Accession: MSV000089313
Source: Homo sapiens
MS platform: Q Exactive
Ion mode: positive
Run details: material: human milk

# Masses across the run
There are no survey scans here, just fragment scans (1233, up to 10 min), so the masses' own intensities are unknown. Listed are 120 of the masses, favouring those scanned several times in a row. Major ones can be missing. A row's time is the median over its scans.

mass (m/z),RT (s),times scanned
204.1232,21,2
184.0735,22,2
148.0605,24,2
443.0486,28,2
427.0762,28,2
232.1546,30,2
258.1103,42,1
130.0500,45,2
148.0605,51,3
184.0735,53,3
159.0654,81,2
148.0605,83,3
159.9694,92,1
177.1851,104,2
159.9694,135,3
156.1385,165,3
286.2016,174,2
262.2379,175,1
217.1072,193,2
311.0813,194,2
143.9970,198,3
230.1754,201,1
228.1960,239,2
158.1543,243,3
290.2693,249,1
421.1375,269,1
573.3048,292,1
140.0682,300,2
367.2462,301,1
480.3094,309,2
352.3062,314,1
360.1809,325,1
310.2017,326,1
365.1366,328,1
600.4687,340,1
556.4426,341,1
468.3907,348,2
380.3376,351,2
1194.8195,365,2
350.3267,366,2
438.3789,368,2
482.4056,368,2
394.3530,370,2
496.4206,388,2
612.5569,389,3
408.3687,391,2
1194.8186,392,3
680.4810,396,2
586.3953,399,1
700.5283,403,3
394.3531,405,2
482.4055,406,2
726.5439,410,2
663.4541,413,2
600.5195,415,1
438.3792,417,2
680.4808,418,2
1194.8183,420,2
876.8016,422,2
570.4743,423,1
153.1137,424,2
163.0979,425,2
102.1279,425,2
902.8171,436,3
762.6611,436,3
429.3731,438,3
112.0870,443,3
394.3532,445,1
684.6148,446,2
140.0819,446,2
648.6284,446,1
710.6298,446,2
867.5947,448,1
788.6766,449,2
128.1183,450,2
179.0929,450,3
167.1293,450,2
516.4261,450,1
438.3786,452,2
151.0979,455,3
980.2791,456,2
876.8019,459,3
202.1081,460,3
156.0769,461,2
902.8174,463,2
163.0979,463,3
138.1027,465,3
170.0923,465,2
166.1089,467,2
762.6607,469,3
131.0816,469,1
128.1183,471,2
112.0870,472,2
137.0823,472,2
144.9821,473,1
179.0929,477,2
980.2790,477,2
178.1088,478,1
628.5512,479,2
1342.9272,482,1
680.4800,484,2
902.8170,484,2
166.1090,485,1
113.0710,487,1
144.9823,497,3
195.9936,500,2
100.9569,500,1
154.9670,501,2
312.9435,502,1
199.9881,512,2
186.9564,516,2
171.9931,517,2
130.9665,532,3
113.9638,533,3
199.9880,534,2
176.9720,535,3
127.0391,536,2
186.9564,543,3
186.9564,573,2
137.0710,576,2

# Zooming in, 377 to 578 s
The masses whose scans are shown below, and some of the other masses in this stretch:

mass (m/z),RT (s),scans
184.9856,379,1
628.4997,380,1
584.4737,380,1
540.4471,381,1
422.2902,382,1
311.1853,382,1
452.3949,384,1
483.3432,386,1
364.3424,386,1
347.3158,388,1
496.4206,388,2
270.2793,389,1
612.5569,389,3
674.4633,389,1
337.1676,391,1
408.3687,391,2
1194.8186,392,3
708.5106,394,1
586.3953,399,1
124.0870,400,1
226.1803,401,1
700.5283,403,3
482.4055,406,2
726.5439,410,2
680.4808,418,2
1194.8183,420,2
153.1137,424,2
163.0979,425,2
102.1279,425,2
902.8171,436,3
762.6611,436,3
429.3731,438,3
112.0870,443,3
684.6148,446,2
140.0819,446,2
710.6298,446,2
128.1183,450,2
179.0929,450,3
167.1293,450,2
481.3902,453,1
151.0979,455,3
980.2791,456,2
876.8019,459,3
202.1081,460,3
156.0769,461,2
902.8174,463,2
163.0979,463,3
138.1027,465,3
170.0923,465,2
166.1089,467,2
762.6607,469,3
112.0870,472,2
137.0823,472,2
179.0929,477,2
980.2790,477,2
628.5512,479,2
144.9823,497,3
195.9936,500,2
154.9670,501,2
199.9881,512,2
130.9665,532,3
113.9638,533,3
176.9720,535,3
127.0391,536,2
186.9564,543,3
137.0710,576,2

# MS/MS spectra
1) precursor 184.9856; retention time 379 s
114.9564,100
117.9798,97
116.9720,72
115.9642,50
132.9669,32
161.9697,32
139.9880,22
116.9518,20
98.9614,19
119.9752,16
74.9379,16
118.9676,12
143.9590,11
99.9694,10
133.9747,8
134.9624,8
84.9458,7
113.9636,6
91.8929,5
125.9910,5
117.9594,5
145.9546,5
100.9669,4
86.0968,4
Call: Reads as inorganic or metal-containing ion. Confidence 0.80.

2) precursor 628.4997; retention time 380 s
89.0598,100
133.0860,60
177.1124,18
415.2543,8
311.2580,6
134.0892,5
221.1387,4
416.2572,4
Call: [M+NH4]+ of C32H66O10; a weak lead is CCCCCCCCCCCCCCOCCOCCOCCOCCOCCOCCOCCOCCOCCO or something close to it. Confidence 0.64. Class: Organooxygen compounds.
Peak assignments: m/z 89.0598 C4H9O2+; m/z 133.0860 C6H13O3+; m/z 177.1124 C8H17O4+; m/z 221.1387 C10H21O5+; m/z 311.2580 C19H35O3+; m/z 415.2543 C18H39O10+

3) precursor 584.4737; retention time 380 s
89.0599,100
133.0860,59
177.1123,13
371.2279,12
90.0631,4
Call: [M+NH4]+ of C30H62O9; a weak lead is CCCCCCCCCCCCCCOCCOCCOCCOCCOCCOCCOCCOCCO or something close to it. Confidence 0.60. Class: Organooxygen compounds.
Peak assignments: m/z 89.0599 C4H9O2+; m/z 133.0860 C6H13O3+; m/z 177.1123 C8H17O4+; m/z 371.2279 C16H35O9+

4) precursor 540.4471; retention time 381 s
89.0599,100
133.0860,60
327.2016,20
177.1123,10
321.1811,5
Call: [M+NH4]+ of C28H58O8; a weak lead is CCCCCCCCCCCCCCOCCOCCOCCOCCOCCOCCOCCO or something close to it. Confidence 0.60. Class: Organooxygen compounds.
Peak assignments: m/z 327.2016 C14H31O8+

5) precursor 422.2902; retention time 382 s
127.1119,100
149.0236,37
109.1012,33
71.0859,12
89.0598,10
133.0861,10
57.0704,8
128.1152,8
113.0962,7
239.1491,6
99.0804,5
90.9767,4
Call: Likely formula C24H36O5 ([M+NH4]+, ion C24H40NO5+). Confidence 0.70.
Ranked candidates for C24H36O5 [M+NH4]+: CCCCC(CC)COC(=O)c1ccccc1C(=O)OCC(CC)CCC(C)=O (in silico) 0.11; not listed 0.89
Peak assignments: m/z 57.0704 C4H9+; m/z 71.0859 C5H11+; m/z 99.0804 C6H11O+; m/z 109.1012 C8H13+; m/z 113.0962 C7H13O+; m/z 127.1119 C8H15O+; m/z 149.0236 C8H5O3+

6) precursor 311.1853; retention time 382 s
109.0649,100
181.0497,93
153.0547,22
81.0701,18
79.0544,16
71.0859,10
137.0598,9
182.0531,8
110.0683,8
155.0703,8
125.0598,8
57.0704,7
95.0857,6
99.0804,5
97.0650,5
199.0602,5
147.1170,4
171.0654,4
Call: Likely formula C17H26O5 ([M+H]+, ion C17H27O5+). Confidence 0.88.
Ranked candidates for C17H26O5 [M+H]+: CC(C)COC(=O)C1=C(C(=O)OCC(C)C)C2(C)CCC1O2 0.11; dibutyl 3-oxatricyclo[3.2.1.02,4]octane-6,7-dicarboxylate, CCCCOC(=O)C1C2CC(C3OC23)C1C(=O)OCCCC 0.05; not listed 0.84
Peak assignments: m/z 57.0704 C4H9+; m/z 71.0859 C5H11+; m/z 79.0544 C6H7+; m/z 81.0701 C6H9+; m/z 95.0857 C7H11+; m/z 97.0650 C6H9O+; m/z 99.0804 C6H11O+; m/z 109.0649 C7H9O+; m/z 125.0598 C7H9O2+; m/z 137.0598 C8H9O2+; m/z 147.1170 C11H15+; m/z 153.0547 C8H9O3+; m/z 155.0703 C8H11O3+; m/z 171.0654 C8H11O4+; m/z 181.0497 C9H9O4+; m/z 199.0602 C9H11O5+

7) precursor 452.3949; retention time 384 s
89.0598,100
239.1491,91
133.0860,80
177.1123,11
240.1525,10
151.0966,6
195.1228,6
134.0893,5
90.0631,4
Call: Likely CCCCCCCCCCCCCCOCCOCCOCCOCCOCCO or a close isomer (C24H50O6, [M+NH4]+). Confidence 0.75.
Peak assignments: m/z 151.0966 C6H15O4+; m/z 195.1228 C8H19O5+; m/z 239.1491 C10H23O6+

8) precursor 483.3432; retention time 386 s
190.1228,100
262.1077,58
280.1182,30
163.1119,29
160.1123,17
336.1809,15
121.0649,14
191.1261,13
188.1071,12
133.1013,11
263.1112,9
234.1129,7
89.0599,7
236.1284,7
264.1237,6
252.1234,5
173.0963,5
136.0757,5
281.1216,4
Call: By mass alone: 163.1119 C11H15O+, 160.1123 C11H14N+, 133.1013 C10H13+, 121.0649 C8H9O+, 89.0599 C4H9O2+. Candidate ion formulas, none certain: C26H47N2O6+ 0.24. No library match.

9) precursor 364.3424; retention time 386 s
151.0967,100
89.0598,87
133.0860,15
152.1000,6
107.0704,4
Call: [M+NH4]+ of C20H42O4; a weak lead is 2-[2-(2-tetradecoxyethoxy)ethoxy]ethanol, CCCCCCCCCCCCCCOCCOCCOCCO or something close to it. Confidence 0.52.
Peak assignments: m/z 107.0704 C4H11O3+; m/z 151.0967 C6H15O4+

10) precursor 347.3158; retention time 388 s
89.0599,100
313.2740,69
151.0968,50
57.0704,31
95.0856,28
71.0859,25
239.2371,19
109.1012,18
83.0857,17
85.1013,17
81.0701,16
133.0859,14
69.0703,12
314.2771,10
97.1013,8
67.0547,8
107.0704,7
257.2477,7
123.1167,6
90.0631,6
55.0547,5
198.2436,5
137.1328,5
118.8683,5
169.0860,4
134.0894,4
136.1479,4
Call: [M+H]+ of C20H42O4; a weak lead is 2-[2-(2-tetradecoxyethoxy)ethoxy]ethanol, CCCCCCCCCCCCCCOCCOCCOCCO or something close to it. Confidence 0.64. Class: Organooxygen compounds.
Peak assignments: m/z 55.0547 C4H7+; m/z 57.0704 C4H9+; m/z 67.0547 C5H7+; m/z 69.0703 C5H9+; m/z 71.0859 C5H11+; m/z 81.0701 C6H9+; m/z 83.0857 C6H11+; m/z 85.1013 C6H13+; m/z 95.0856 C7H11+; m/z 97.1013 C7H13+; m/z 107.0704 C4H11O3+; m/z 109.1012 C8H13+; m/z 123.1167 C9H15+; m/z 137.1328 C10H17+; m/z 151.0968 C6H15O4+; m/z 257.2477 C16H33O2+ loss of C4H10O2; m/z 313.2740 C19H37O3+

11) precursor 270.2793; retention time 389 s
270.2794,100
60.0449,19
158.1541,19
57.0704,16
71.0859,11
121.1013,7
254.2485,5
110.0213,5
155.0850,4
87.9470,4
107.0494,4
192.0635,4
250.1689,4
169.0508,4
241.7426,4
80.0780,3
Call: Tentative composition C17H36NO+. Confidence 0.83.
Peak assignments: m/z 57.0704 C4H9+; m/z 60.0449 C2H6NO+; m/z 71.0859 C5H11+; m/z 121.1013 C9H13+; m/z 158.1541 C9H20NO+; m/z 254.2485 C16H32NO+ loss of CH4; m/z 270.2794 precursor

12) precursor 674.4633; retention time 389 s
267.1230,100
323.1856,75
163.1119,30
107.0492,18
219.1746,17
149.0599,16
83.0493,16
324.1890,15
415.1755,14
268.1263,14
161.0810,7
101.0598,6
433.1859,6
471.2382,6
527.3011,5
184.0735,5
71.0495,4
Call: [M+NH4]+ of C39H60O8, probably CC(C)(C)c1cc(CCC(=O)OCC(CO)(CO)COC(=O)CCc2cc(C(C)(C)C)c(O)c(C(C)(C)C)c2)cc(C(C)(C)C)c1O. Confidence 0.75.
Ranked candidates for C39H60O8 [M+NH4]+: CC(C)(C)c1cc(CCC(=O)OCC(CO)(CO)COC(=O)CCc2cc(C(C)(C)C)c(O)c(C(C)(C)C)c2)cc(C(C)(C)C)c1O 0.75; not listed 0.25
Peak assignments: m/z 71.0495 C4H7O+; m/z 83.0493 C5H7O+; m/z 101.0598 C5H9O2+; m/z 107.0492 C7H7O+ hydroxybenzyl; m/z 149.0599 C9H9O2+; m/z 161.0810 C7H13O4+; m/z 163.1119 C11H15O+; m/z 219.1746 C15H23O+ from *Cc1cc(C(C)(C)C)c(O)c(C(C)(C)C)c1; m/z 267.1230 C14H19O5+; m/z 323.1856 C18H27O5+; m/z 433.1859 C23H29O8+

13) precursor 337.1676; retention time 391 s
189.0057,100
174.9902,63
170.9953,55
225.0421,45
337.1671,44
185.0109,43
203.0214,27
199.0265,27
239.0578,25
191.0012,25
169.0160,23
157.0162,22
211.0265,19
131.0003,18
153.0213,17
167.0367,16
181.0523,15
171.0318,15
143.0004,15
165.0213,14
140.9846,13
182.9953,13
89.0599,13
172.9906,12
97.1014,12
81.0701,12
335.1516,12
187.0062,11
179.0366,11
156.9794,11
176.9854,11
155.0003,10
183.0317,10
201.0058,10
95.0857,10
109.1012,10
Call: Reads as metal adduct ion. Confidence 0.88.

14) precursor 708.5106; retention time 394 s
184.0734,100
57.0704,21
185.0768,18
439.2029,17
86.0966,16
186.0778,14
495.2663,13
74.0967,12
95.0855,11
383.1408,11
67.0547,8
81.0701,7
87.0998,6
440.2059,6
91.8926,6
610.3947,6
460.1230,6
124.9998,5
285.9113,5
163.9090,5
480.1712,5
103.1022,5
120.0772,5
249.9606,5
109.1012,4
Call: By mass alone: 95.0855 C7H11+, 86.0966 C5H12N+, 81.0701 C6H9+, 74.0967 C4H12N+, 67.0547 C5H7+, 57.0704 C4H9+. No confident formula. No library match.

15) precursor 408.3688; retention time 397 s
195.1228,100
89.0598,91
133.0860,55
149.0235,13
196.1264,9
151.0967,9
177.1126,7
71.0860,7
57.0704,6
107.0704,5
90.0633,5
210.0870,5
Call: [M+NH4]+ of C22H46O5; a weak lead is 2-[2-[2-(2-tetradecoxyethoxy)ethoxy]ethoxy]ethanol, CCCCCCCCCCCCCCOCCOCCOCCOCCO or something close to it. Confidence 0.62. Class: Organooxygen compounds.
Peak assignments: m/z 57.0704 C4H9+; m/z 71.0860 C5H11+; m/z 107.0704 C4H11O3+; m/z 151.0967 C6H15O4+; m/z 195.1228 C8H19O5+

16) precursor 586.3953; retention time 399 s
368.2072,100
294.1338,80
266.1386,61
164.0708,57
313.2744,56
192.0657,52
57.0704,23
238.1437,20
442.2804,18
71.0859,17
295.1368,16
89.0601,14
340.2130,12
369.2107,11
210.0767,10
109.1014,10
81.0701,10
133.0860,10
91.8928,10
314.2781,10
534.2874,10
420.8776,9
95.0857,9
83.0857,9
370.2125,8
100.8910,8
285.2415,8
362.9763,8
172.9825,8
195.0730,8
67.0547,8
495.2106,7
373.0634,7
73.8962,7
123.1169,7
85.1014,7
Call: Tentative composition C31H56NO9+. This spectrum alone may not be enough to confirm it. Confidence 0.50.
Peak assignments: m/z 57.0704 C4H9+; m/z 67.0547 C5H7+; m/z 71.0859 C5H11+; m/z 81.0701 C6H9+; m/z 83.0857 C6H11+; m/z 85.1014 C6H13+; m/z 95.0857 C7H11+; m/z 109.1014 C8H13+; m/z 123.1169 C9H15+; m/z 164.0708 C9H10NO2+; m/z 192.0657 C10H10NO3+; m/z 210.0767 C10H12NO4+; m/z 238.1437 C13H20NO3+; m/z 266.1386 C14H20NO4+; m/z 294.1338 C15H20NO5+; m/z 313.2744 C19H37O3+; m/z 340.2130 C18H30NO5+; m/z 368.2072 C19H30NO6+; m/z 442.2804 C23H40NO7+

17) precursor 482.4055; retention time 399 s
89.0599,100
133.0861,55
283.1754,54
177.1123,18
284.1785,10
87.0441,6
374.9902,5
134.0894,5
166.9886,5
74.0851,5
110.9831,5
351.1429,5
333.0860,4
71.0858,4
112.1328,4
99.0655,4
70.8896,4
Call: Likely formula C25H52O7 ([M+NH4]+, ion C25H56NO7+). Confidence 0.86.
Ranked candidates for C25H52O7 [M+NH4]+: CCCCCCCCCCCCCOCCOCCOCCOCCOCCOCCO 0.27; CCCCCCCCCCCC(C)OCCOCCOCCOCCOCCOCCO (in silico) 0.08; not listed 0.65
Peak assignments: m/z 71.0858 C5H11+; m/z 87.0441 C4H7O2+; m/z 283.1754 C12H27O7+

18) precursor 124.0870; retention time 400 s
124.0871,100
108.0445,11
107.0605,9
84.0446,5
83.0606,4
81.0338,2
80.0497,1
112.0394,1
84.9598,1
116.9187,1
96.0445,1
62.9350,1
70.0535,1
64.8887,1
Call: Ion formula C6H10N3+; adduct and structure open.

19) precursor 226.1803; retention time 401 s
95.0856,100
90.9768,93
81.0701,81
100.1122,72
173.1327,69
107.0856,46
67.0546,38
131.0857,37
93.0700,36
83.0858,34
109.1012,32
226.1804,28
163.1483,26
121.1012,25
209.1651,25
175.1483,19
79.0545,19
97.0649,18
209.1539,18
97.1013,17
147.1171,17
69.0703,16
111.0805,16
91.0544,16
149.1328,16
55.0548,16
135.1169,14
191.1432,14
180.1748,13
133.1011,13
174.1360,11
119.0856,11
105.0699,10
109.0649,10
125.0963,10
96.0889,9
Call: Tentative composition C13H24NO2+. Confidence 0.56.
Peak assignments: m/z 55.0548 C4H7+; m/z 67.0546 C5H7+; m/z 69.0703 C5H9+; m/z 79.0545 C6H7+; m/z 81.0701 C6H9+; m/z 83.0858 C6H11+; m/z 91.0544 C7H7+; m/z 93.0700 C7H9+; m/z 95.0856 C7H11+; m/z 97.0649 C6H9O+; m/z 97.1013 C7H13+; m/z 100.1122 C6H14N+; m/z 105.0699 C8H9+; m/z 107.0856 C8H11+; m/z 109.0649 C7H9O+; m/z 109.1012 C8H13+; m/z 111.0805 C7H11O+; m/z 119.0856 C9H11+; m/z 121.1012 C9H13+; m/z 125.0963 C8H13O+; m/z 131.0857 C10H11+; m/z 133.1011 C10H13+; m/z 135.1169 C10H15+ loss of C3H9NO2; m/z 147.1171 C11H15+; m/z 149.1328 C11H17+ loss of C2H7NO2; m/z 163.1483 C12H19+ loss of CH5NO2; m/z 173.1327 C13H17+ loss of 2 H2O + NH3; m/z 180.1748 C12H22N+ loss of CH2O2; m/z 191.1432 C13H19O+ loss of H2O + NH3; m/z 209.1539 C13H21O2+ loss of NH3; m/z 226.1804 precursor

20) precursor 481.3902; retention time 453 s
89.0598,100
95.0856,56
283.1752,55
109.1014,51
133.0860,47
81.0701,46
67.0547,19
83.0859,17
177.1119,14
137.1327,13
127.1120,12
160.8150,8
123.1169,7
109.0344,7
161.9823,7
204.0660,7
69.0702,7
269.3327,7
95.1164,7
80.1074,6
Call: By mass alone: 137.1327 C10H17+, 133.0860 C6H13O3+, 127.1120 C8H15O+, 123.1169 C9H15+, 109.1014 C8H13+, 95.0856 C7H11+, 89.0598 C4H9O2+, 83.0859 C6H11+, 81.0701 C6H9+, 69.0702 C5H9+, 67.0547 C5H7+. Often a marker: 133.0860 (polyethylene glycol unit), 89.0598 (polyethylene glycol unit); isomers are possible. No confident formula. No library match.

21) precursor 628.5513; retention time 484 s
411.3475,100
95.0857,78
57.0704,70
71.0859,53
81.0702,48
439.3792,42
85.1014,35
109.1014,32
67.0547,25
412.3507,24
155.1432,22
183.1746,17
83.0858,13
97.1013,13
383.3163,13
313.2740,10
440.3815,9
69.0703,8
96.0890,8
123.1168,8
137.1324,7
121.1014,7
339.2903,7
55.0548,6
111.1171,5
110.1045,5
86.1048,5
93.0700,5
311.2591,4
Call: Level 3: TG 34:0 | C37H70O6 | [M+NH4]+.
Peak assignments: m/z 55.0548 C4H7+; m/z 57.0704 C4H9+; m/z 67.0547 C5H7+; m/z 69.0703 C5H9+; m/z 71.0859 C5H11+; m/z 81.0702 C6H9+; m/z 83.0858 C6H11+; m/z 85.1014 C6H13+; m/z 93.0700 C7H9+; m/z 95.0857 C7H11+; m/z 97.1013 C7H13+; m/z 109.1014 C8H13+; m/z 111.1171 C8H15+; m/z 121.1014 C9H13+; m/z 123.1168 C9H15+; m/z 137.1324 C10H17+; m/z 155.1432 C10H19O+; m/z 183.1746 C12H23O+; m/z 311.2591 C19H35O3+; m/z 313.2740 C19H37O3+; m/z 339.2903 C21H39O3+; m/z 383.3163 C23H43O4+; m/z 411.3475 C25H47O4+; m/z 439.3792 C27H51O4+

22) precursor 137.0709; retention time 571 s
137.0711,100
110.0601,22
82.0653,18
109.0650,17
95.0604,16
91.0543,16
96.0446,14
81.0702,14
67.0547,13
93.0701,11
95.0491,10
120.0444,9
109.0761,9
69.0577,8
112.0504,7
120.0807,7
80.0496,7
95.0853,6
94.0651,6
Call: Ion formula C7H9N2O+; adduct and structure open. Confidence 0.99.
Peak assignments: m/z 67.0547 C5H7+ loss of C2H2N2O; m/z 80.0496 C5H6N+ loss of C2H3NO; m/z 81.0702 C6H9+ loss of CN2O; m/z 82.0653 C5H8N+ loss of C2HNO; m/z 94.0651 C6H8N+ loss of HNCO; m/z 95.0491 C6H7O+ loss of CH2N2; m/z 95.0604 C5H7N2+ loss of C2H2O; m/z 96.0446 C5H6NO+ loss of C2H3N; m/z 109.0761 C6H9N2+ loss of CO; m/z 110.0601 C6H8NO+ loss of HCN; m/z 120.0444 C7H6NO+ loss of NH3; m/z 137.0711 precursor

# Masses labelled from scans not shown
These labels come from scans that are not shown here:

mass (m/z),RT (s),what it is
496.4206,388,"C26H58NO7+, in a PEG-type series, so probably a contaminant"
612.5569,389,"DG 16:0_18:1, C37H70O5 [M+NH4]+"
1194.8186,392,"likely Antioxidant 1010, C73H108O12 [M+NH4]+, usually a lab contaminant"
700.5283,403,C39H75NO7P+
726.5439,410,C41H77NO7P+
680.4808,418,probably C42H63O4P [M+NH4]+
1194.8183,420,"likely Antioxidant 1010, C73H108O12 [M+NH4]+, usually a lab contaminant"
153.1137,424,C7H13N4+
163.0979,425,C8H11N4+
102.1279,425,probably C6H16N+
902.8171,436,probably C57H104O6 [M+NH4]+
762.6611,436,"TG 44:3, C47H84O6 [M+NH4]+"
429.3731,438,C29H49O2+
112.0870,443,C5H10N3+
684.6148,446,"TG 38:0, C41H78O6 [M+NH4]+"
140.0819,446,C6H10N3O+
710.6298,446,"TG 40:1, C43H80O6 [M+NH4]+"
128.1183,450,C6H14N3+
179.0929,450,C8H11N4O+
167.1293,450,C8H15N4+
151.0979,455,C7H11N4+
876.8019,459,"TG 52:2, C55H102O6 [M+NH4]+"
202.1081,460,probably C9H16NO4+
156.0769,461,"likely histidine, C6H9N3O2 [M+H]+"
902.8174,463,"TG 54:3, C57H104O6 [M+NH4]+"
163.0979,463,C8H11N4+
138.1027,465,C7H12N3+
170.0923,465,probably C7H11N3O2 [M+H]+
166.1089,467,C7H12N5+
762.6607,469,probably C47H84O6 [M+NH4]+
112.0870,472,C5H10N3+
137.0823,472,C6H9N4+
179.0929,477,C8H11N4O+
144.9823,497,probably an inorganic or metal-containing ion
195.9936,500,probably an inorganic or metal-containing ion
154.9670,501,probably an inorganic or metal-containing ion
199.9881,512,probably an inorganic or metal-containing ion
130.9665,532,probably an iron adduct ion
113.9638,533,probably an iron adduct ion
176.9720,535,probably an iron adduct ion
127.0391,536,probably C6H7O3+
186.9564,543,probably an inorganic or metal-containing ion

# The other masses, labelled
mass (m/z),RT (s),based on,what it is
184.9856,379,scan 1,probably an inorganic or metal-containing ion
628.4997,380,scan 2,"tentatively CCCCCCCCCCCCCCOCCOCCOCCOCCOCCOCCOCCOCCOCCO or an isomer, C32H66O10 [M+NH4]+, usually a lab contaminant"
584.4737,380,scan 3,"tentatively CCCCCCCCCCCCCCOCCOCCOCCOCCOCCOCCOCCOCCO or an isomer, C30H62O9 [M+NH4]+, usually a lab contaminant"
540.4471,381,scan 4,"tentatively CCCCCCCCCCCCCCOCCOCCOCCOCCOCCOCCOCCO or an isomer, C28H58O8 [M+NH4]+, usually a lab contaminant"
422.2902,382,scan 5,probably C24H36O5 [M+NH4]+
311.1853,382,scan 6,probably C17H26O5 [M+H]+
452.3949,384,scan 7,"likely CCCCCCCCCCCCCCOCCOCCOCCOCCOCCO or an isomer, C24H50O6 [M+NH4]+, usually a lab contaminant"
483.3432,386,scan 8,unknown
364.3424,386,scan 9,"tentatively 2-[2-(2-tetradecoxyethoxy)ethoxy]ethanol or an isomer, C20H42O4 [M+NH4]+, usually a lab contaminant"
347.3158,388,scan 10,"tentatively 2-[2-(2-tetradecoxyethoxy)ethoxy]ethanol or an isomer, C20H42O4 [M+H]+, usually a lab contaminant"
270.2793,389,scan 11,tentatively C17H36NO+
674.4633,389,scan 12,"likely CC(C)(C)c1cc(CCC(=O)OCC(CO)(CO)COC(=O)CCc2cc(C(C)(C)C)c(O)c(C(C)(C)C)c2)cc(C(C)(C)C)c1O, C39H60O8 [M+NH4]+, usually a lab contaminant"
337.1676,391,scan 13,probably a metal adduct ion
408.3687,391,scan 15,"tentatively 2-[2-[2-(2-tetradecoxyethoxy)ethoxy]ethoxy]ethanol or an isomer, C22H46O5 [M+NH4]+, usually a lab contaminant"
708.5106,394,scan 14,unknown
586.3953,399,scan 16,tentatively C31H56NO9+
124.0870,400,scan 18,probably C6H10N3+
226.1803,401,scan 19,tentatively C13H24NO2+
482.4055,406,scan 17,probably C25H52O7 [M+NH4]+
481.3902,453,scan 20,unknown
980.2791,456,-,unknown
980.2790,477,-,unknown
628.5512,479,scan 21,"TG 34:0, C37H70O6 [M+NH4]+"
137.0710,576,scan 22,C7H9N2O+